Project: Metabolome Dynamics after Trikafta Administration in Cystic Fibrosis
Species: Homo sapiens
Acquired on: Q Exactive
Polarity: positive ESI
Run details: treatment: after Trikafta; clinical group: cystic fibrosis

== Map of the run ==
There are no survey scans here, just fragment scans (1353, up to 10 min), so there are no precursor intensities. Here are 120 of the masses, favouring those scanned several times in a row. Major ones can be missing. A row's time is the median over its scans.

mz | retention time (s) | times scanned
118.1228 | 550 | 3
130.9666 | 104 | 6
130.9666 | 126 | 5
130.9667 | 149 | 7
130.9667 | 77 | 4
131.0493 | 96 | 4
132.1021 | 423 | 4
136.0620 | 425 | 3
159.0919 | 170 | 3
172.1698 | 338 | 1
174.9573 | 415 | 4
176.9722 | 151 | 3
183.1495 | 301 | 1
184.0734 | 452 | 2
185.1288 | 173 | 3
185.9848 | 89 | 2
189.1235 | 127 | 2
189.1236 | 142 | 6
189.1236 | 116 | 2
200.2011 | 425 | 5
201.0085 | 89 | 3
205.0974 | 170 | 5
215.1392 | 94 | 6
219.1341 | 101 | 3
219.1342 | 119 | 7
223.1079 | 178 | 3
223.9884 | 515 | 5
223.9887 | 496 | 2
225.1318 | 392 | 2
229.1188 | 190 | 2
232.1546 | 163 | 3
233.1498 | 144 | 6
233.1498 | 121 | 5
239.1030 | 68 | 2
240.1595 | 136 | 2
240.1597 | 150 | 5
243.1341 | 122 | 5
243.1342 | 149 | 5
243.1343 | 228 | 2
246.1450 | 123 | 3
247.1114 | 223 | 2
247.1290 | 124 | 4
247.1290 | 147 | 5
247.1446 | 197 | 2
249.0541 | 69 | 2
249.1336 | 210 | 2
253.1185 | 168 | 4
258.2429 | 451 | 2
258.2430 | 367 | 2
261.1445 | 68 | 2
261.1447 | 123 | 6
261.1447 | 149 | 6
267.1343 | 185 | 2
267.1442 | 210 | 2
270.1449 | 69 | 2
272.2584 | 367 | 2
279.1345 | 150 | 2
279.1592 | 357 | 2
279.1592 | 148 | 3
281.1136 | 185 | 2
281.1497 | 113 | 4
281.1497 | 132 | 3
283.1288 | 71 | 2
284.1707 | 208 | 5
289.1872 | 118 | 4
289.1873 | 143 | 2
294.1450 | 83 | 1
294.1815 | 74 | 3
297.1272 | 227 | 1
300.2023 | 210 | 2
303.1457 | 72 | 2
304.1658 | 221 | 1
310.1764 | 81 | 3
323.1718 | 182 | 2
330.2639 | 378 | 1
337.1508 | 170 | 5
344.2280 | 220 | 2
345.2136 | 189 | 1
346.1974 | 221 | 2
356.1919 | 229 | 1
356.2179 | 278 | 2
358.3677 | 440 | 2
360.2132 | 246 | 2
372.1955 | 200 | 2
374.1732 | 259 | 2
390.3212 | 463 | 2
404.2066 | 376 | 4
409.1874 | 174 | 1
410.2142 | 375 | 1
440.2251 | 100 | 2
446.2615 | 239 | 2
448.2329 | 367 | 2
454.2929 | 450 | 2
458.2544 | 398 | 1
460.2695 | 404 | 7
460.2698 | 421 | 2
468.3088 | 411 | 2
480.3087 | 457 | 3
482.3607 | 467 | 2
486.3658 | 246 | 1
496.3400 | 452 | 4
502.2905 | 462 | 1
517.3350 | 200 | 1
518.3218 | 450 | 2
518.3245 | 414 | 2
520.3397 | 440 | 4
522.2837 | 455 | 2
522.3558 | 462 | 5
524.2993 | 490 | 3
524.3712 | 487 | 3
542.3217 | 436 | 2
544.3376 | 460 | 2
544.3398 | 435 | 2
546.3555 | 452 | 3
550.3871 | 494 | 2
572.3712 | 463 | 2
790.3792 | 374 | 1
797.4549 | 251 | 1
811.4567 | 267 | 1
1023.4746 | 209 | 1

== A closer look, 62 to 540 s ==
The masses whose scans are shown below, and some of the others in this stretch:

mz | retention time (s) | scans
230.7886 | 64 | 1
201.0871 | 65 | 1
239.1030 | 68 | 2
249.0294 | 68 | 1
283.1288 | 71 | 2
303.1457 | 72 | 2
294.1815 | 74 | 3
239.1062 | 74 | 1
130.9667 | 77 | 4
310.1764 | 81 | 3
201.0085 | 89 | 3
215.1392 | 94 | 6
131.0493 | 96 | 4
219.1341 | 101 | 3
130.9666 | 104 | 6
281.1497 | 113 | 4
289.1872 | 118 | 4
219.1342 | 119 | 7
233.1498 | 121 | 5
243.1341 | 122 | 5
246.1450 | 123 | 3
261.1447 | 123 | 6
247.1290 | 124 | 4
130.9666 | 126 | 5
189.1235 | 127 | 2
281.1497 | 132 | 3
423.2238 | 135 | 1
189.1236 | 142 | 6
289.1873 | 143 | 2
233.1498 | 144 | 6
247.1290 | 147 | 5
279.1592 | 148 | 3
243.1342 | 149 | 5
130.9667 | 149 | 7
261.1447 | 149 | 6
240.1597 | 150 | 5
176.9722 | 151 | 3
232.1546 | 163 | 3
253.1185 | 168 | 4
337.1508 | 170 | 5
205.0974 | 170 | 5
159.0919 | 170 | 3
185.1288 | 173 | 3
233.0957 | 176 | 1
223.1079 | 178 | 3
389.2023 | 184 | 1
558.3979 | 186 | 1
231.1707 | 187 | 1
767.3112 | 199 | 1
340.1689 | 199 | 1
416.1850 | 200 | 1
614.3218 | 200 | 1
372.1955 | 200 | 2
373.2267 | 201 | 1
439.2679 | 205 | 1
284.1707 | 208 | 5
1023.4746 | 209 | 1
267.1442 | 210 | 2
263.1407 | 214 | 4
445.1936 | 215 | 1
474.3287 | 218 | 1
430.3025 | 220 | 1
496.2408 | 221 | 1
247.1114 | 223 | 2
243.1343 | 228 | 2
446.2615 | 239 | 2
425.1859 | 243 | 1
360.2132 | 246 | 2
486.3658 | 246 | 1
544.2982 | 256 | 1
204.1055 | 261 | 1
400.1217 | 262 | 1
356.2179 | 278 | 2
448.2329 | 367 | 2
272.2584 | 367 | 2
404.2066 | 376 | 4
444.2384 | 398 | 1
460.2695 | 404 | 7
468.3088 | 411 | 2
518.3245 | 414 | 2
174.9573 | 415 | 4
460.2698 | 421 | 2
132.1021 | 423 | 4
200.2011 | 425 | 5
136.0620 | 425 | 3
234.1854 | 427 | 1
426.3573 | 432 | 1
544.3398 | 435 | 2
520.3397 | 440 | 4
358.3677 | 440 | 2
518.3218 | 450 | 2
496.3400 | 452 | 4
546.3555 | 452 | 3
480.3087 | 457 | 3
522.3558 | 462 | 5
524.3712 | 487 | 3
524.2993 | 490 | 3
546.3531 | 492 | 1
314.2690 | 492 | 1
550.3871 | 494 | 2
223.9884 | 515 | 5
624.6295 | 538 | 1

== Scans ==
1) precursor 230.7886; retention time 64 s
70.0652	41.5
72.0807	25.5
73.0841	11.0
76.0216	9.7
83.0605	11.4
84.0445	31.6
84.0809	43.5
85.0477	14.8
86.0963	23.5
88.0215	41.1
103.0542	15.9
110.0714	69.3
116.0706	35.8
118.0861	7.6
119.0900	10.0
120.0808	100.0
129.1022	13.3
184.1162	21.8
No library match. No formula scored well.

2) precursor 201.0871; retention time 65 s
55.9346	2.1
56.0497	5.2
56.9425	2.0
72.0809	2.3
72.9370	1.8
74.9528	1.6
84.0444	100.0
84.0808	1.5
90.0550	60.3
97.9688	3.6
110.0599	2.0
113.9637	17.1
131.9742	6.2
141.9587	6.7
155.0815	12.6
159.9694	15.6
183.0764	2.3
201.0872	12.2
The ion is C8H13N2O4+.
Assigned peaks:
m/z 56.0497 C3H6N+
m/z 84.0444 C4H6NO+
m/z 90.0550 C3H8NO2+
m/z 155.0815 C7H11N2O2+ loss of CH2O2
m/z 201.0872 C8H13N2O4+ precursor

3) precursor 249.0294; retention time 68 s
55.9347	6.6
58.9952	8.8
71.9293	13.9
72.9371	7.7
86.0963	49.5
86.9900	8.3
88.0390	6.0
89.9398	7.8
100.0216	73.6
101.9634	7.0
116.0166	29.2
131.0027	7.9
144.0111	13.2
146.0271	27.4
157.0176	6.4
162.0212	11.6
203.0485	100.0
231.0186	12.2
Likely iron adduct ion: FeC7H15NO5+.

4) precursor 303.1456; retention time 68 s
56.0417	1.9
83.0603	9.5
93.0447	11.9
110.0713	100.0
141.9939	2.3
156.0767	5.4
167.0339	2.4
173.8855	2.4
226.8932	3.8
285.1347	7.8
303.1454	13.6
Ion C15H19N4O3+, likely [M+H]+ of C15H18N4O3; structure open. Class: Carboxylic acids and derivatives.
Chance of each structure for C15H18N4O3 [M+H]+:
Histidinyl-Phenylalanine, NC(Cc1cnc[nH]1)C(=O)NC(Cc1ccccc1)C(=O)O (19%)
Phe-his, NC(Cc1ccccc1)C(=O)NC(Cc1cnc[nH]1)C(=O)O (4%)
other (77%)
Assigned peaks:
m/z 83.0603 C4H7N2+
m/z 93.0447 C5H5N2+
m/z 110.0713 C5H8N3+
m/z 156.0767 C6H10N3O2+
m/z 285.1347 C15H17N4O2+ loss of H2O
m/z 303.1454 C15H19N4O3+ precursor

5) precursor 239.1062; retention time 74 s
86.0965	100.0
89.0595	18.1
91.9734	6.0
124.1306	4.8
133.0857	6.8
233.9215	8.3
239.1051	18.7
Ion C8H19N2O4S+, likely [M+H]+ of C8H18N2O4S; structure open. Class: Carboxylic acids and derivatives.
Assigned peaks:
m/z 86.0965 C5H12N+
m/z 89.0595 C4H9O2+
m/z 133.0857 C6H13O3+
m/z 239.1051 C8H19N2O4S+ precursor

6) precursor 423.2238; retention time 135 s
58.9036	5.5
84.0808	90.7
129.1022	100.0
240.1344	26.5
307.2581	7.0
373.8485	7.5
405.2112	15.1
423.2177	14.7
Ion C20H31N4O6+, likely [M+H]+ of C20H30N4O6; structure open.
Chance of each structure for C20H30N4O6 [M+H]+:
Glu-Lys-Phe, NCCCCC(NC(=O)C(N)CCC(=O)O)C(=O)NC(Cc1ccccc1)C(=O)O (45%)
Lys-Glu-Phe, NCCCCC(N)C(=O)NC(CCC(=O)O)C(=O)NC(Cc1ccccc1)C(=O)O (4%)
other (51%)
Assigned peaks:
m/z 84.0808 C5H10N+
m/z 129.1022 C6H13N2O+
m/z 240.1344 C11H18N3O3+

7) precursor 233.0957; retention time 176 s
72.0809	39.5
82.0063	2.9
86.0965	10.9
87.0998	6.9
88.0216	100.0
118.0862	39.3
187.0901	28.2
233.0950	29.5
Ion C9H17N2O3S+, likely [M+H]+ of C9H16N2O3S; structure open. Class: Carboxylic acids and derivatives.
Chance of each structure for C9H16N2O3S [M+H]+:
3-methyl-2-(1,3-thiazolidine-4-carbonylamino)butanoic acid, CC(C)C(NC(=O)C1CSCN1)C(=O)O (44%)
other (56%)
Assigned peaks:
m/z 72.0809 C4H10N+
m/z 86.0965 C5H12N+
m/z 88.0216 C3H6NS+
m/z 118.0862 C5H12NO2+
m/z 187.0901 C8H15N2OS+ loss of CH2O2
m/z 233.0950 C9H17N2O3S+ precursor

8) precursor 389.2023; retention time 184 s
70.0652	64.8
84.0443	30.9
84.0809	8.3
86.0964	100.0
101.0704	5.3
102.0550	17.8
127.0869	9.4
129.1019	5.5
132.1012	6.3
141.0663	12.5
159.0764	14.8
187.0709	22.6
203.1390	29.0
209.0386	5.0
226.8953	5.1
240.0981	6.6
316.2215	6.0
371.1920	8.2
Ion C16H29N4O7+, likely [M+H]+ of C16H28N4O7; structure open.
Assigned peaks:
m/z 70.0652 C4H8N+
m/z 84.0443 C4H6NO+
m/z 84.0809 C5H10N+
m/z 86.0964 C5H12N+
m/z 101.0704 C4H9N2O+
m/z 102.0550 C4H8NO2+
m/z 127.0869 C6H11N2O+
m/z 129.1019 C6H13N2O+
m/z 132.1012 C6H14NO2+
m/z 141.0663 C6H9N2O2+
m/z 159.0764 C6H11N2O3+
m/z 187.0709 C7H11N2O4+
m/z 203.1390 C9H19N2O3+
m/z 240.0981 C10H14N3O4+
m/z 371.1920 C16H27N4O6+ loss of H2O

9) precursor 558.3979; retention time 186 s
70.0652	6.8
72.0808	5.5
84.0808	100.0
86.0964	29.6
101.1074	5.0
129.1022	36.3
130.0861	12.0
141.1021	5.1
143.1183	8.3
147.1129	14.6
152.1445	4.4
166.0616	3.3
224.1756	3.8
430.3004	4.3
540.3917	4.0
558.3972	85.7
Ion C26H52N7O6+, likely [M+H]+ of C26H51N7O6; structure open.
Assigned peaks:
m/z 70.0652 C4H8N+
m/z 72.0808 C4H10N+
m/z 84.0808 C5H10N+
m/z 86.0964 C5H12N+
m/z 101.1074 C5H13N2+
m/z 129.1022 C6H13N2O+
m/z 130.0861 C6H12NO2+
m/z 141.1021 C7H13N2O+
m/z 143.1183 C7H15N2O+
m/z 147.1129 C6H15N2O2+
m/z 558.3972 C26H52N7O6+ precursor

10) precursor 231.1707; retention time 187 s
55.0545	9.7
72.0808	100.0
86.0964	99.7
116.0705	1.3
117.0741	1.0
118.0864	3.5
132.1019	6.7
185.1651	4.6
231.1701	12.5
Neutral formula C11H22N2O3 ([M+H]+); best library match ValylIsoleucine, SMILES CCC(C)C(NC(=O)C(N)C(C)C)C(=O)O. The spectrum does not separate it from Leucylvaline (CC(C)CC(N)C(=O)NC(C(=O)O)C(C)C).
Assigned peaks:
m/z 55.0545 C4H7+
m/z 72.0808 C4H10N+
m/z 86.0964 C5H12N+
m/z 116.0705 C5H10NO2+
m/z 132.1019 C6H14NO2+ loss of C5H9NO
m/z 185.1651 C10H21N2O+ loss of CH2O2
m/z 231.1701 C11H23N2O3+ precursor

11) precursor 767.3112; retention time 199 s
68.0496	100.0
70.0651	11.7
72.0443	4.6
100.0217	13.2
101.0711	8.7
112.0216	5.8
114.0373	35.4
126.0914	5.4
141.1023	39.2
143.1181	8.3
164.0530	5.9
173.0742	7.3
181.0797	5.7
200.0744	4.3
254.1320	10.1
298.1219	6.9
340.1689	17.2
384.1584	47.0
Tentatively CC(O)C(C(=O)N1CC(SC2=C(C(=O)O)N3C(=O)C(C(C)O)C3C2C)CC1C(=O)N(C)C)C1NC(C(=O)O)=C(SC2CNC(C(=O)N(C)C)C2)C1C or a related isomer (C34H50N6O10S2, [M+H]+).
Chance of each structure for C34H50N6O10S2 [M+H]+:
CC(O)C(C(=O)N1CC(SC2=C(C(=O)O)N3C(=O)C(C(C)O)C3C2C)CC1C(=O)N(C)C)C1NC(C(=O)O)=C(SC2CNC(C(=O)N(C)C)C2)C1C (23%)
CC(O)C(C(=O)O)C1C(C)C(SC2CNC(C(=O)N(C)C)C2)=C(C(=O)O)N1C(=O)C1=C(SC2CNC(C(=O)N(C)C)C2)C(C)C2C(C(C)O)C(=O)N12 (15%)
CC(O)C(C(=O)N1CC(SC2=C(C(=O)O)N3C(=O)C(C(C)O)C3C2C)CC1C(=O)N(C)C)C1N=C(C(=O)O)C(SC2CNC(C(=O)N(C)C)C2)C1C (9%)
CC(O)C(C(=O)OC(C)C1C(=O)N2C(C(=O)O)=C(SC3CNC(C(=O)N(C)C)C3)C(C)C12)C1NC(C(=O)O)=C(SC2CNC(C(=O)N(C)C)C2)C1C (9%)
CC(O)C(C(=O)O)C1NC(C(=O)O)=C(SC2CC(C(=O)N(C)C)N(C(=O)C3=C(SC4CNC(C(=O)N(C)C)C4)C(C)C4C(C(C)O)C(=O)N34)C2)C1C (7%)
other (37%)
Assigned peaks:
m/z 68.0496 C4H6N+
m/z 70.0651 C4H8N+
m/z 72.0443 C3H6NO+
m/z 100.0217 C4H6NS+
m/z 101.0711 C4H9N2O+
m/z 112.0216 C5H6NS+
m/z 114.0373 C5H8NS+
m/z 126.0914 C7H12NO+
m/z 141.1023 C7H13N2O+
m/z 143.1181 C7H15N2O+
m/z 164.0530 C9H10NS+
m/z 173.0742 C7H13N2OS+
m/z 181.0797 C9H13N2S+
m/z 200.0744 C9H14NO2S+
m/z 254.1320 C12H20N3OS+

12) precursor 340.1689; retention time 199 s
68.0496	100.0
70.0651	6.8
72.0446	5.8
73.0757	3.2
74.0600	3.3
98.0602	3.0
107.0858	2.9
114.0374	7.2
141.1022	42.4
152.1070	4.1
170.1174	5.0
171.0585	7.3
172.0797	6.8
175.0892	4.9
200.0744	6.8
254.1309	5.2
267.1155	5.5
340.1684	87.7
Ion C16H26N3O3S+, likely [M+H]+ of C16H25N3O3S; structure open.
Assigned peaks:
m/z 68.0496 C4H6N+
m/z 70.0651 C4H8N+
m/z 72.0446 C3H6NO+
m/z 114.0374 C5H8NS+
m/z 141.1022 C7H13N2O+
m/z 152.1070 C9H14NO+
m/z 170.1174 C9H16NO2+
m/z 171.0585 C7H11N2OS+
m/z 172.0797 C8H14NOS+
m/z 175.0892 C7H15N2OS+
m/z 200.0744 C9H14NO2S+
m/z 267.1155 C13H19N2O2S+ loss of C3H7NO
m/z 340.1684 C16H26N3O3S+ precursor

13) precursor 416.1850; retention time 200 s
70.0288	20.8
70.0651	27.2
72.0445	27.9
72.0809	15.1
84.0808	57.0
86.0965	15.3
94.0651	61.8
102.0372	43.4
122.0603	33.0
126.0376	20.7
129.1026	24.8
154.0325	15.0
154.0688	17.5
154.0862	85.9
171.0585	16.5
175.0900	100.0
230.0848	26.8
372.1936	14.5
Tentative composition C18H30N3O6S+.
Chance of each structure for C18H29N3O6S [M+H]+:
COC(=O)C(C(C)O)C1N=C(C(=O)O)C(SC2CNC(C(=O)N(C)C)C2)C1C (in silico) (10%)
CC(O)C(C(=O)O)C1C(C)C(SC2CNC(C(=O)N(C)C)C2)=C(C(=O)O)N1C (in silico) (3%)
other (87%)
Assigned peaks:
m/z 70.0288 C3H4NO+
m/z 70.0651 C4H8N+
m/z 72.0445 C3H6NO+
m/z 72.0809 C4H10N+
m/z 84.0808 C5H10N+
m/z 86.0965 C5H12N+
m/z 94.0651 C6H8N+
m/z 102.0372 C4H8NS+
m/z 122.0603 C7H8NO+
m/z 126.0376 C6H8NS+
m/z 129.1026 C6H13N2O+
m/z 154.0325 C7H8NOS+
m/z 154.0688 C8H12NS+
m/z 154.0862 C8H12NO2+
m/z 171.0585 C7H11N2OS+
m/z 175.0900 C7H15N2OS+
m/z 230.0848 C10H16NO3S+

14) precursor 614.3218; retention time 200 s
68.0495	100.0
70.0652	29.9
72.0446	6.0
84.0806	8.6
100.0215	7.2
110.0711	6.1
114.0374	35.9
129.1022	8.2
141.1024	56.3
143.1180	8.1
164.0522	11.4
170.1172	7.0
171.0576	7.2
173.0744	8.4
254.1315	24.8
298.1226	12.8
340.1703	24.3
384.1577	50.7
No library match. No formula scored well. Fragments with one fitting formula: 143.1180 C7H15N2O+, 141.1024 C7H13N2O+, 129.1022 C6H13N2O+, 110.0711 C5H8N3+, 84.0806 C5H10N+, 72.0446 C3H6NO+, 70.0652 C4H8N+, 68.0495 C4H6N+.

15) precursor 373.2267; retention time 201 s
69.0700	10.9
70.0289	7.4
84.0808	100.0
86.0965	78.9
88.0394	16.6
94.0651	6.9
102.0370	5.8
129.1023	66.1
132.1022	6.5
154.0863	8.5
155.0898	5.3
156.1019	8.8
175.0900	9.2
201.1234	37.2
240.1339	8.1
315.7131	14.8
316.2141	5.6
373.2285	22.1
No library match. Formula candidates: C17H33N4O3S+, score 0.37. Fragments with one fitting formula: 156.1019 C8H14NO2+, 154.0863 C8H12NO2+, 132.1022 C6H14NO2+, 129.1023 C6H13N2O+, 94.0651 C6H8N+, 88.0394 C3H6NO2+, 86.0965 C5H12N+, 84.0808 C5H10N+, 70.0289 C3H4NO+, 69.0700 C5H9+.

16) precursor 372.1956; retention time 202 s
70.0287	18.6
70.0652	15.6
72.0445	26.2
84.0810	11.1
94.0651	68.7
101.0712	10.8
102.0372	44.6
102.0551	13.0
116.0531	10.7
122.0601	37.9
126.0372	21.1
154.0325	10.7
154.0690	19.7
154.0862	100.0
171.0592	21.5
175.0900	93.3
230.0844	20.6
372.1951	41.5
Tentative composition C17H30N3O4S+.
Assigned peaks:
m/z 70.0287 C3H4NO+
m/z 70.0652 C4H8N+
m/z 72.0445 C3H6NO+
m/z 84.0810 C5H10N+
m/z 94.0651 C6H8N+
m/z 101.0712 C4H9N2O+
m/z 102.0372 C4H8NS+
m/z 102.0551 C4H8NO2+
m/z 116.0531 C5H10NS+
m/z 122.0601 C7H8NO+
m/z 126.0372 C6H8NS+
m/z 154.0325 C7H8NOS+
m/z 154.0690 C8H12NS+
m/z 154.0862 C8H12NO2+
m/z 171.0592 C7H11N2OS+
m/z 175.0900 C7H15N2OS+
m/z 230.0844 C10H16NO3S+
m/z 372.1951 C17H30N3O4S+ precursor

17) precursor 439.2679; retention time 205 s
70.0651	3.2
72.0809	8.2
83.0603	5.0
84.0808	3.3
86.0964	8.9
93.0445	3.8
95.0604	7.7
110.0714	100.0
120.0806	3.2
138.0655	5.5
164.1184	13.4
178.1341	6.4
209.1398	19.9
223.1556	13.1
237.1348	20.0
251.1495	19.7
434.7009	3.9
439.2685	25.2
Ion C20H35N6O5+, likely [M+H]+ of C20H34N6O5; structure open.
Assigned peaks:
m/z 72.0809 C4H10N+
m/z 83.0603 C4H7N2+
m/z 86.0964 C5H12N+
m/z 95.0604 C5H7N2+
m/z 110.0714 C5H8N3+
m/z 138.0655 C6H8N3O+
m/z 164.1184 C9H14N3+
m/z 178.1341 C10H16N3+
m/z 209.1398 C10H17N4O+
m/z 223.1556 C11H19N4O+
m/z 237.1348 C11H17N4O2+
m/z 251.1495 C12H19N4O2+
m/z 439.2685 C20H35N6O5+ precursor

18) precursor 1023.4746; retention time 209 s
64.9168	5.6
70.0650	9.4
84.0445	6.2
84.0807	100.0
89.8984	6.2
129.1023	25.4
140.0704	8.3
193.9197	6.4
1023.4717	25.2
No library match. No formula scored well. Fragments with one fitting formula: 140.0704 C7H10NO2+, 129.1023 C6H13N2O+, 84.0807 C5H10N+, 84.0445 C4H6NO+, 70.0650 C4H8N+.

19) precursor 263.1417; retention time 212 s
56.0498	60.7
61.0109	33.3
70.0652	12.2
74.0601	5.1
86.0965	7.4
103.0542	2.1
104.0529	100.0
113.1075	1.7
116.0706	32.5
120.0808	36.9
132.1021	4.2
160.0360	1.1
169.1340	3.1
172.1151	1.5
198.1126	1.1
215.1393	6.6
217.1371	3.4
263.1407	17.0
Ion C11H23N2O3S+, likely [M+H]+ of C11H22N2O3S; structure open.
Assigned peaks:
m/z 56.0498 C3H6N+
m/z 61.0109 C2H5S+
m/z 70.0652 C4H8N+
m/z 74.0601 C3H8NO+
m/z 86.0965 C5H12N+
m/z 104.0529 C4H10NS+
m/z 116.0706 C5H10NO2+
m/z 120.0808 C8H10N+
m/z 132.1021 C6H14NO2+
m/z 215.1393 C10H19N2O3+ loss of CH4S
m/z 263.1407 C11H23N2O3S+ precursor

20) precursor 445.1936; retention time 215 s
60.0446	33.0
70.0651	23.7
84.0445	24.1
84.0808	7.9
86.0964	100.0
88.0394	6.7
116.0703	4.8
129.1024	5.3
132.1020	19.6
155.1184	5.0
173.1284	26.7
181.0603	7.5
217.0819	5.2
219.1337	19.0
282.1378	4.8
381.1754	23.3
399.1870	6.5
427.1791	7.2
Ion C18H29N4O9+, likely [M+H]+ of C18H28N4O9; structure open. Class: Polypeptides.
Chance of each structure for C18H28N4O9 [M+H]+:
CCC(C)C(NC(=O)C(CO)NC(=O)C(CC(=O)O)NC(=O)C1CCC(=O)N1)C(=O)O (in silico) (16%)
other (84%)
Assigned peaks:
m/z 60.0446 C2H6NO+
m/z 70.0651 C4H8N+
m/z 84.0445 C4H6NO+
m/z 84.0808 C5H10N+
m/z 86.0964 C5H12N+
m/z 88.0394 C3H6NO2+
m/z 116.0703 C5H10NO2+
m/z 129.1024 C6H13N2O+
m/z 132.1020 C6H14NO2+
m/z 155.1184 C8H15N2O+
m/z 173.1284 C8H17N2O2+
m/z 181.0603 C8H9N2O3+
m/z 217.0819 C8H13N2O5+
m/z 219.1337 C9H19N2O4+
m/z 381.1754 C17H25N4O6+ loss of CH2O2 + H2O
m/z 399.1870 C17H27N4O7+ loss of CH2O2

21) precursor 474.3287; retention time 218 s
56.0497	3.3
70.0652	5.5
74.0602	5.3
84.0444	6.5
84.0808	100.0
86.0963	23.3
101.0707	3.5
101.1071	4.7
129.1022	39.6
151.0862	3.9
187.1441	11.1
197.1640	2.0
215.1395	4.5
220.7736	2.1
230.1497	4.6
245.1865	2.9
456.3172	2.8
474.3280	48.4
The ion is C22H44N5O6+.
Assigned peaks:
m/z 70.0652 C4H8N+
m/z 74.0602 C3H8NO+
m/z 84.0444 C4H6NO+
m/z 84.0808 C5H10N+
m/z 86.0963 C5H12N+
m/z 101.1071 C5H13N2+
m/z 129.1022 C6H13N2O+
m/z 187.1441 C9H19N2O2+
m/z 215.1395 C10H19N2O3+
m/z 230.1497 C10H20N3O3+
m/z 474.3280 C22H44N5O6+ precursor

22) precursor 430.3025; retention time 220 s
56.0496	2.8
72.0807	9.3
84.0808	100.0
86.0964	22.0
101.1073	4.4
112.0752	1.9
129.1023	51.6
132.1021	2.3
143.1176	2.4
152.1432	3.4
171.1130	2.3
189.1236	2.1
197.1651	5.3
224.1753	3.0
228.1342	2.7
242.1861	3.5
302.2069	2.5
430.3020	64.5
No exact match. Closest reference: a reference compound, CC(C)CC(N)C(=O)NC(CO)C(=O)NC(CCCCN)C(=O)NC(CC(C)C)C(N)=O ([M+H]+ 459.3289), shifted by -29.0265 (-CH3N). 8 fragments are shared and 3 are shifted. That gives C20H39N5O5 ([M+H]+). The scaffold is a hypothesis.
Assigned peaks:
m/z 56.0496 C3H6N+
m/z 72.0807 C4H10N+
m/z 84.0808 C5H10N+
m/z 86.0964 C5H12N+
m/z 101.1073 C5H13N2+
m/z 112.0752 C6H10NO+
m/z 129.1023 C6H13N2O+
m/z 152.1432 C10H18N+
m/z 171.1130 C8H15N2O2+
m/z 197.1651 C11H21N2O+
m/z 224.1753 C12H22N3O+
m/z 430.3020 C20H40N5O5+ precursor

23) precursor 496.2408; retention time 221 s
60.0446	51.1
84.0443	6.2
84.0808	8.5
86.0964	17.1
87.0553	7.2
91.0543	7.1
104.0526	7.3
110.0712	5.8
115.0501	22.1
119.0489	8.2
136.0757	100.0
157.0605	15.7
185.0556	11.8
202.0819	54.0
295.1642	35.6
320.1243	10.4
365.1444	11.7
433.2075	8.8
Ion C22H34N5O8+, likely [M+H]+ of C22H33N5O8; structure open. Class: Polypeptides.
Chance of each structure for C22H33N5O8 [M+H]+:
CC(C)CC(NC(=O)C(Cc1ccc(O)cc1)NC(=O)C(CC(N)=O)NC(=O)C(N)CO)C(=O)O (in silico) (9%)
CCC(C)C(NC(=O)C(Cc1ccc(O)cc1)NC(=O)C(CC(N)=O)NC(=O)C(N)CO)C(=O)O (in silico) (6%)
other (85%)
Assigned peaks:
m/z 60.0446 C2H6NO+
m/z 84.0443 C4H6NO+
m/z 84.0808 C5H10N+
m/z 86.0964 C5H12N+
m/z 87.0553 C3H7N2O+
m/z 91.0543 C7H7+
m/z 110.0712 C5H8N3+
m/z 115.0501 C4H7N2O2+
m/z 119.0489 C8H7O+
m/z 136.0757 C8H10NO+
m/z 157.0605 C6H9N2O3+
m/z 185.0556 C7H9N2O4+
m/z 202.0819 C7H12N3O4+
m/z 320.1243 C15H18N3O5+
m/z 365.1444 C16H21N4O6+
m/z 433.2075 C21H29N4O6+ loss of CH5NO2

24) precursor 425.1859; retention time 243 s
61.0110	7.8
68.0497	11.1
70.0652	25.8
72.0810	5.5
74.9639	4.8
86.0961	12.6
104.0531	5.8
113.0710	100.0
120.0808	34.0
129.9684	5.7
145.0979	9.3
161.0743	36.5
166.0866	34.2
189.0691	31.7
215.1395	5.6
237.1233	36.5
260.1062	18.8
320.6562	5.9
Ion C19H29N4O5S+, likely [M+H]+ of C19H28N4O5S; structure open.
Chance of each structure for C19H28N4O5S [M+H]+:
CSCCC(NC(=O)CN)C(=O)NC(C)C(=O)NC(Cc1ccccc1)C(=O)O (in silico) (21%)
other (79%)
Assigned peaks:
m/z 61.0110 C2H5S+
m/z 68.0497 C4H6N+
m/z 70.0652 C4H8N+
m/z 72.0810 C4H10N+
m/z 86.0961 C5H12N+
m/z 104.0531 C4H10NS+
m/z 113.0710 C5H9N2O+
m/z 120.0808 C8H10N+
m/z 145.0979 C6H13N2O2+
m/z 161.0743 C6H13N2OS+
m/z 166.0866 C9H12NO2+
m/z 215.1395 C10H19N2O3+
m/z 237.1233 C12H17N2O3+

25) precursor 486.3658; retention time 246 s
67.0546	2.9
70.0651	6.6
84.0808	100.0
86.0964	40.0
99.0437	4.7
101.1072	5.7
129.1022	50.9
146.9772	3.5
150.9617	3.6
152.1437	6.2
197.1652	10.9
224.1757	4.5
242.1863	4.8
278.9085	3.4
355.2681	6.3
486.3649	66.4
Ion C24H48N5O5+, likely [M+H]+ of C24H47N5O5; structure open.
Assigned peaks:
m/z 70.0651 C4H8N+
m/z 84.0808 C5H10N+
m/z 86.0964 C5H12N+
m/z 99.0437 C5H7O2+
m/z 101.1072 C5H13N2+
m/z 129.1022 C6H13N2O+
m/z 152.1437 C10H18N+
m/z 197.1652 C11H21N2O+
m/z 224.1757 C12H22N3O+
m/z 242.1863 C12H24N3O2+
m/z 486.3649 C24H48N5O5+ precursor

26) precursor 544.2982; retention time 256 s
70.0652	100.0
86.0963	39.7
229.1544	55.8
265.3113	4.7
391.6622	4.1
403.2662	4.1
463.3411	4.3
Ion C24H42N5O9+, likely [M+H]+ of C24H41N5O9; structure open.
Assigned peaks:
m/z 70.0652 C4H8N+
m/z 86.0963 C5H12N+
m/z 229.1544 C11H21N2O3+

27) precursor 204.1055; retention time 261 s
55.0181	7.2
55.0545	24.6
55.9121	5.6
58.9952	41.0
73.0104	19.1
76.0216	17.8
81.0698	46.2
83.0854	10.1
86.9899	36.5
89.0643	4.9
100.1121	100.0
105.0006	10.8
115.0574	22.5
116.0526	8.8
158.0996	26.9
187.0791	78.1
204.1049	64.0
Ion C9H18NO2S+, likely [M+H]+ of C9H17NO2S; structure open.
Chance of each structure for C9H17NO2S [M+H]+:
2-pentyl-1,3-thiazolidine-4-carboxylic acid, CCCCCC1NC(C(=O)O)CS1 (27%)
2-pentan-2-yl-1,3-thiazolidine-4-carboxylic acid, CCCC(C)C1NC(C(=O)O)CS1 (12%)
CC(C)CCC1NC(C(=O)O)CS1 (in silico) (4%)
CCC(C)CC1NC(C(=O)O)CS1 (in silico) (3%)
other (54%)
Assigned peaks:
m/z 55.0181 C3H3O+
m/z 55.0545 C4H7+
m/z 58.9952 C2H3S+
m/z 73.0104 C3H5S+
m/z 76.0216 C2H6NS+
m/z 81.0698 C6H9+
m/z 83.0854 C6H11+
m/z 86.9899 C3H3OS+
m/z 100.1121 C6H14N+
m/z 105.0006 C3H5O2S+ loss of C6H13N
m/z 115.0574 C6H11S+ loss of C3H7NO2
m/z 116.0526 C5H10NS+ loss of C4H8O2
m/z 158.0996 C8H16NS+ loss of CH2O2
m/z 187.0791 C9H15O2S+ loss of NH3
m/z 204.1049 C9H18NO2S+ precursor

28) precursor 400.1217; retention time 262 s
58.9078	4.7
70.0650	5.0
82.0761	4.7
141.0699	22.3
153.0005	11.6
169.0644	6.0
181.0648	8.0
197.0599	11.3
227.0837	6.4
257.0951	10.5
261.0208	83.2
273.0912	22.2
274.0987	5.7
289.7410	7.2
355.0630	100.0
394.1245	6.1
Tentative composition C21H22NO5S+.
Assigned peaks:
m/z 70.0650 C4H8N+
m/z 141.0699 C11H9+
m/z 153.0005 C7H5O2S+
m/z 169.0644 C12H9O+
m/z 181.0648 C13H9O+
m/z 197.0599 C13H9O2+
m/z 257.0951 C19H13O+
m/z 261.0208 C13H9O4S+
m/z 273.0912 C19H13O2+
m/z 355.0630 C19H15O5S+ loss of C2H7N

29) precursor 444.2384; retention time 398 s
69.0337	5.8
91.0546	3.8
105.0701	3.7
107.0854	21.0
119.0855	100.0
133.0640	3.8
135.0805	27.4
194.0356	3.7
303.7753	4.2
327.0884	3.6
Formula only (level 4): ion C25H34NO6+; adduct uncertain.
Assigned peaks:
m/z 69.0337 C4H5O+
m/z 107.0854 C8H11+
m/z 119.0855 C9H11+
m/z 135.0805 C9H11O+

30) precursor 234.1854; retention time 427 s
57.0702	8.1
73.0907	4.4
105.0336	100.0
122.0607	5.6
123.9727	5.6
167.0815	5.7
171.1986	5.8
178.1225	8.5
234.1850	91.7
The ion is C15H24NO+.
Assigned peaks:
m/z 57.0702 C4H9+
m/z 105.0336 C7H5O+
m/z 122.0607 C7H8NO+
m/z 178.1225 C11H16NO+ loss of C4H8
m/z 234.1850 C15H24NO+ precursor

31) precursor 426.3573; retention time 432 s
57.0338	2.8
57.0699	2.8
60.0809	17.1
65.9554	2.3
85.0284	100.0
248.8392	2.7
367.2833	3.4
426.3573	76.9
CAR 18:1, C25H47NO4, [M+H]+; acylcarnitine by its class-specific fragments.
Assigned peaks:
m/z 60.0809 C3H10N+
m/z 85.0284 C4H5O2+
m/z 426.3573 C25H48NO4+ precursor

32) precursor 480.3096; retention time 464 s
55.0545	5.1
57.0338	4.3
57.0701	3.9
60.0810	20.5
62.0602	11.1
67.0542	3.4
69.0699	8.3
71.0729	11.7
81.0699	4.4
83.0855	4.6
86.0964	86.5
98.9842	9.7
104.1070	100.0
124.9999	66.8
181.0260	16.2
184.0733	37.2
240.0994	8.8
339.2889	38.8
The ion is C23H47NO7P+. Class: Glycerophospholipids.
Assigned peaks:
m/z 55.0545 C4H7+
m/z 57.0338 C3H5O+
m/z 60.0810 C3H10N+
m/z 62.0602 C2H8NO+
m/z 69.0699 C5H9+
m/z 81.0699 C6H9+
m/z 83.0855 C6H11+
m/z 86.0964 C5H12N+
m/z 98.9842 H4O4P+
m/z 104.1070 C5H14NO+
m/z 124.9999 C2H6O4P+
m/z 181.0260 C5H10O5P+
m/z 184.0733 C5H15NO4P+
m/z 240.0994 C8H19NO5P+
m/z 339.2889 C21H39O3+

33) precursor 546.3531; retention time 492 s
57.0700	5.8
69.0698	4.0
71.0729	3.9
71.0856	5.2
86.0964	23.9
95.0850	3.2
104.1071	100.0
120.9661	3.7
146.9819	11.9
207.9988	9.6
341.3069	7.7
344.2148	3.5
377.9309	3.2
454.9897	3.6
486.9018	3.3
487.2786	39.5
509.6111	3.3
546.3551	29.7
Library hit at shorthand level: LPC 18:0 | C26H54NO7P | [M+Na]+.
Assigned peaks:
m/z 86.0964 C5H12N+
m/z 95.0850 C7H11+
m/z 104.1071 C5H14NO+
m/z 146.9819 C2H5NaO4P+
m/z 487.2786 C23H45NaO7P+ loss of C3H9N
m/z 546.3551 C26H54NNaO7P+ precursor

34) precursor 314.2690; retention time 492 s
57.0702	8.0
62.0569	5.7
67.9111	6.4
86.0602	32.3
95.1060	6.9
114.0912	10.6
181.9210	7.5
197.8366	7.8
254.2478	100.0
Ion C18H36NO3+, likely [M+H]+ of C18H35NO3; structure open.
Chance of each structure for C18H35NO3 [M+H]+:
[(2S,3R)-2-acetamidotetradecan-3-yl] acetate, CCCCCCCCCCCC(OC(C)=O)C(C)NC(C)=O (11%)
[4-(dodecylamino)-4-oxobutyl] acetate, CCCCCCCCCCCCNC(=O)CCCOC(C)=O (7%)
other (82%)
Assigned peaks:
m/z 57.0702 C4H9+
m/z 86.0602 C4H8NO+
m/z 114.0912 C6H12NO+
m/z 254.2478 C16H32NO+ loss of C2H4O2

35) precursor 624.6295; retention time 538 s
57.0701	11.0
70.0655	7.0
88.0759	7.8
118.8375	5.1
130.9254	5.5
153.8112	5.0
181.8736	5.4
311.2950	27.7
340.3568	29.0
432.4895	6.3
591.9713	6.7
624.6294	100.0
The ion is C40H82NO3+.
Assigned peaks:
m/z 57.0701 C4H9+
m/z 70.0655 C4H8N+
m/z 88.0759 C4H10NO+
m/z 311.2950 C20H39O2+
m/z 340.3568 C22H46NO+
m/z 624.6294 C40H82NO3+ precursor

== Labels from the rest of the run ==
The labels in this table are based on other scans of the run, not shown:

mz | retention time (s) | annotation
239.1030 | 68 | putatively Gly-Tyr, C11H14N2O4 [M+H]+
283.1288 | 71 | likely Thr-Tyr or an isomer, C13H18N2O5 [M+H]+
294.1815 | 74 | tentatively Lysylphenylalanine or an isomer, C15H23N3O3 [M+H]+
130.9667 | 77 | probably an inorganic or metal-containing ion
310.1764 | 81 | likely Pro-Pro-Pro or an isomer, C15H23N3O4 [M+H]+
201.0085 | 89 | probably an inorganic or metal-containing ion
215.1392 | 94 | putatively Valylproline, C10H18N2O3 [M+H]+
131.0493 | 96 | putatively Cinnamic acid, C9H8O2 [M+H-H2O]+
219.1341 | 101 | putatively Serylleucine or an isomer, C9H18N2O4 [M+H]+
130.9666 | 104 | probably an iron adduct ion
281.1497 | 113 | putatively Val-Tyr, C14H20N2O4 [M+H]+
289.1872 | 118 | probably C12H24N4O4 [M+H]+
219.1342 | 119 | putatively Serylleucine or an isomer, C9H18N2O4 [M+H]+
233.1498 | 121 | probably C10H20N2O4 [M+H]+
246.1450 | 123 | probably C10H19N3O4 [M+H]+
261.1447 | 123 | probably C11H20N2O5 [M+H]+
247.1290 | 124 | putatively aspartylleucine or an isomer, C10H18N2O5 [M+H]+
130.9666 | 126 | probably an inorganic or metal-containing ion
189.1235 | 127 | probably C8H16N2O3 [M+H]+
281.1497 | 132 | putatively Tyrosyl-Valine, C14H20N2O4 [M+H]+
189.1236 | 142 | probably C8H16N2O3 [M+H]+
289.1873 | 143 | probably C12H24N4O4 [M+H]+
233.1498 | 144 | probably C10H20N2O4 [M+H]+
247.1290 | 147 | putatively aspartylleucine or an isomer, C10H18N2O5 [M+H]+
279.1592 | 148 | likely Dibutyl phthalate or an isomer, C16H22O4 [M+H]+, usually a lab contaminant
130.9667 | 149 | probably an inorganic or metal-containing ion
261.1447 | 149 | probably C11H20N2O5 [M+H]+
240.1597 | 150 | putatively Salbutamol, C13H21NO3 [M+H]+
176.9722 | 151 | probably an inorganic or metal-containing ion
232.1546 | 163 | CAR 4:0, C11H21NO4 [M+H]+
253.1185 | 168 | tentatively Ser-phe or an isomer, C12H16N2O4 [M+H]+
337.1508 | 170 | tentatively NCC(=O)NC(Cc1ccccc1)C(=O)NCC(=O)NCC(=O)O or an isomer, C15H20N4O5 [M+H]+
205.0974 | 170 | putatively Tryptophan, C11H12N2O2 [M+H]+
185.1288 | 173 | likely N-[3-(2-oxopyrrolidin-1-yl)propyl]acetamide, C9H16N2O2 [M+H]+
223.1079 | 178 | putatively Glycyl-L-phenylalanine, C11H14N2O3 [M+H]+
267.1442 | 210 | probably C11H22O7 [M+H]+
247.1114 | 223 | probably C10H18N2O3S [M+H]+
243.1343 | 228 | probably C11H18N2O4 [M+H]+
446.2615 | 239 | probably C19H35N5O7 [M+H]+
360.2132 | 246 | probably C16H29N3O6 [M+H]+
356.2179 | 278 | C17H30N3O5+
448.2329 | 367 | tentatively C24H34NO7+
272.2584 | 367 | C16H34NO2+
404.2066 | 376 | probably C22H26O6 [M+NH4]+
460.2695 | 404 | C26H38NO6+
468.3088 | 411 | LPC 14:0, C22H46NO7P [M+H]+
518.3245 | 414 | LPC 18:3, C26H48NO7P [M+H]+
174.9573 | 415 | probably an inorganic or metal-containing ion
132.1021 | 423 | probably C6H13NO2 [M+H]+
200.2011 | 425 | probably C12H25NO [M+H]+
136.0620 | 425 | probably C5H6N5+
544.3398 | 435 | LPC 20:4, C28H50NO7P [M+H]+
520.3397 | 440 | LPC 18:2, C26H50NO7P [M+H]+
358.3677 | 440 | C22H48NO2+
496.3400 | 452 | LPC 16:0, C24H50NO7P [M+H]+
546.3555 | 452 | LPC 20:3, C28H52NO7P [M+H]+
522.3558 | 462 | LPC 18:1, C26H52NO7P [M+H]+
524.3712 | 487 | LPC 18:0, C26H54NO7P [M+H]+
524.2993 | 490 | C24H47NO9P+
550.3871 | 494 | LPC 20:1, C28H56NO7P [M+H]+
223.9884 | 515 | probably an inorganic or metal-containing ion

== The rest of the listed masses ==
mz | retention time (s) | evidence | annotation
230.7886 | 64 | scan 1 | unknown
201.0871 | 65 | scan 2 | C8H13N2O4+
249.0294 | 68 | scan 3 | probably an iron adduct ion
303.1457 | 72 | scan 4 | probably C15H18N4O3 [M+H]+
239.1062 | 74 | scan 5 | probably C8H18N2O4S [M+H]+
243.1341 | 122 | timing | probably [M+H-H2O]+ of the molecule that gives 261.1447 (C11H20N2O5)
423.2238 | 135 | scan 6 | probably C20H30N4O6 [M+H]+
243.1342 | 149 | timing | probably [M+H-H2O]+ of the molecule that gives 261.1447 (C11H20N2O5)
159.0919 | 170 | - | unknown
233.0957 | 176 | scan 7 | probably C9H16N2O3S [M+H]+
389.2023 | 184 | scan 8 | probably C16H28N4O7 [M+H]+
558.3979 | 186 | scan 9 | probably C26H51N7O6 [M+H]+
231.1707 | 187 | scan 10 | putatively ValylIsoleucine or an isomer, C11H22N2O3 [M+H]+
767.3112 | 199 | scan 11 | tentatively CC(O)C(C(=O)N1CC(SC2=C(C(=O)O)N3C(=O)C(C(C)O)C3C2C)CC1C(=O)N(C)C)C1NC(C(=O)O)=C(SC2CNC(C(=O)N(C)C)C2)C1C or an isomer, C34H50N6O10S2 [M+H]+
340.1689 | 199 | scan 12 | probably C16H25N3O3S [M+H]+
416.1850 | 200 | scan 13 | tentatively C18H30N3O6S+
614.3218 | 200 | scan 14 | unknown
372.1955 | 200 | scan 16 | tentatively C17H30N3O4S+
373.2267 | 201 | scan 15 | unknown
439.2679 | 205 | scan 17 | probably C20H34N6O5 [M+H]+
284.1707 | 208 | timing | probably [M+NH4]+ of the molecule that gives 267.1442 (C11H22O7)
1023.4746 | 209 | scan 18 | unknown
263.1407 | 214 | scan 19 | probably C11H22N2O3S [M+H]+
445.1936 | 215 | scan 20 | probably C18H28N4O9 [M+H]+
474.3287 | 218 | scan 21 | C22H44N5O6+
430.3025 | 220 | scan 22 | probably C20H39N5O5 [M+H]+
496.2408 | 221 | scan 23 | probably C22H33N5O8 [M+H]+
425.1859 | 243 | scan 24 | probably C19H28N4O5S [M+H]+
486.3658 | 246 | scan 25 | probably C24H47N5O5 [M+H]+
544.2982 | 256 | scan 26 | probably C24H41N5O9 [M+H]+
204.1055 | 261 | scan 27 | probably C9H17NO2S [M+H]+
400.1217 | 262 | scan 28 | tentatively C21H22NO5S+
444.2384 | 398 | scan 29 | C25H34NO6+
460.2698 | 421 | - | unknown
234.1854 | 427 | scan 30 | C15H24NO+
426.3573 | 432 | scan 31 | CAR 18:1, C25H47NO4 [M+H]+
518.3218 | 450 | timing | probably [M+Na]+ of the molecule that gives 496.3400 (LPC 16:0)
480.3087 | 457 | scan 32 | C23H47NO7P+
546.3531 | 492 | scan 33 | putatively LPC 18:0, C26H54NO7P [M+Na]+
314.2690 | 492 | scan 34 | probably C18H35NO3 [M+H]+
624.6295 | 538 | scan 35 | C40H82NO3+

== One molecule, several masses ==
- At 123 s, 2 masses probably come from one molecule, C11H20N2O5: 261.1447 [M+H]+ and 243.1341 [M+H-H2O]+.
- At 149 s, 2 masses probably come from one molecule, C11H20N2O5: 261.1447 [M+H]+ and 243.1342 [M+H-H2O]+.
- At 210 s, 2 masses probably come from one molecule, C11H22O7: 267.1442 [M+H]+ and 284.1707 [M+NH4]+.
- At 452 s, 2 masses probably come from one molecule, LPC 16:0 (C24H50NO7P): 496.3400 [M+H]+ and 518.3218 [M+Na]+.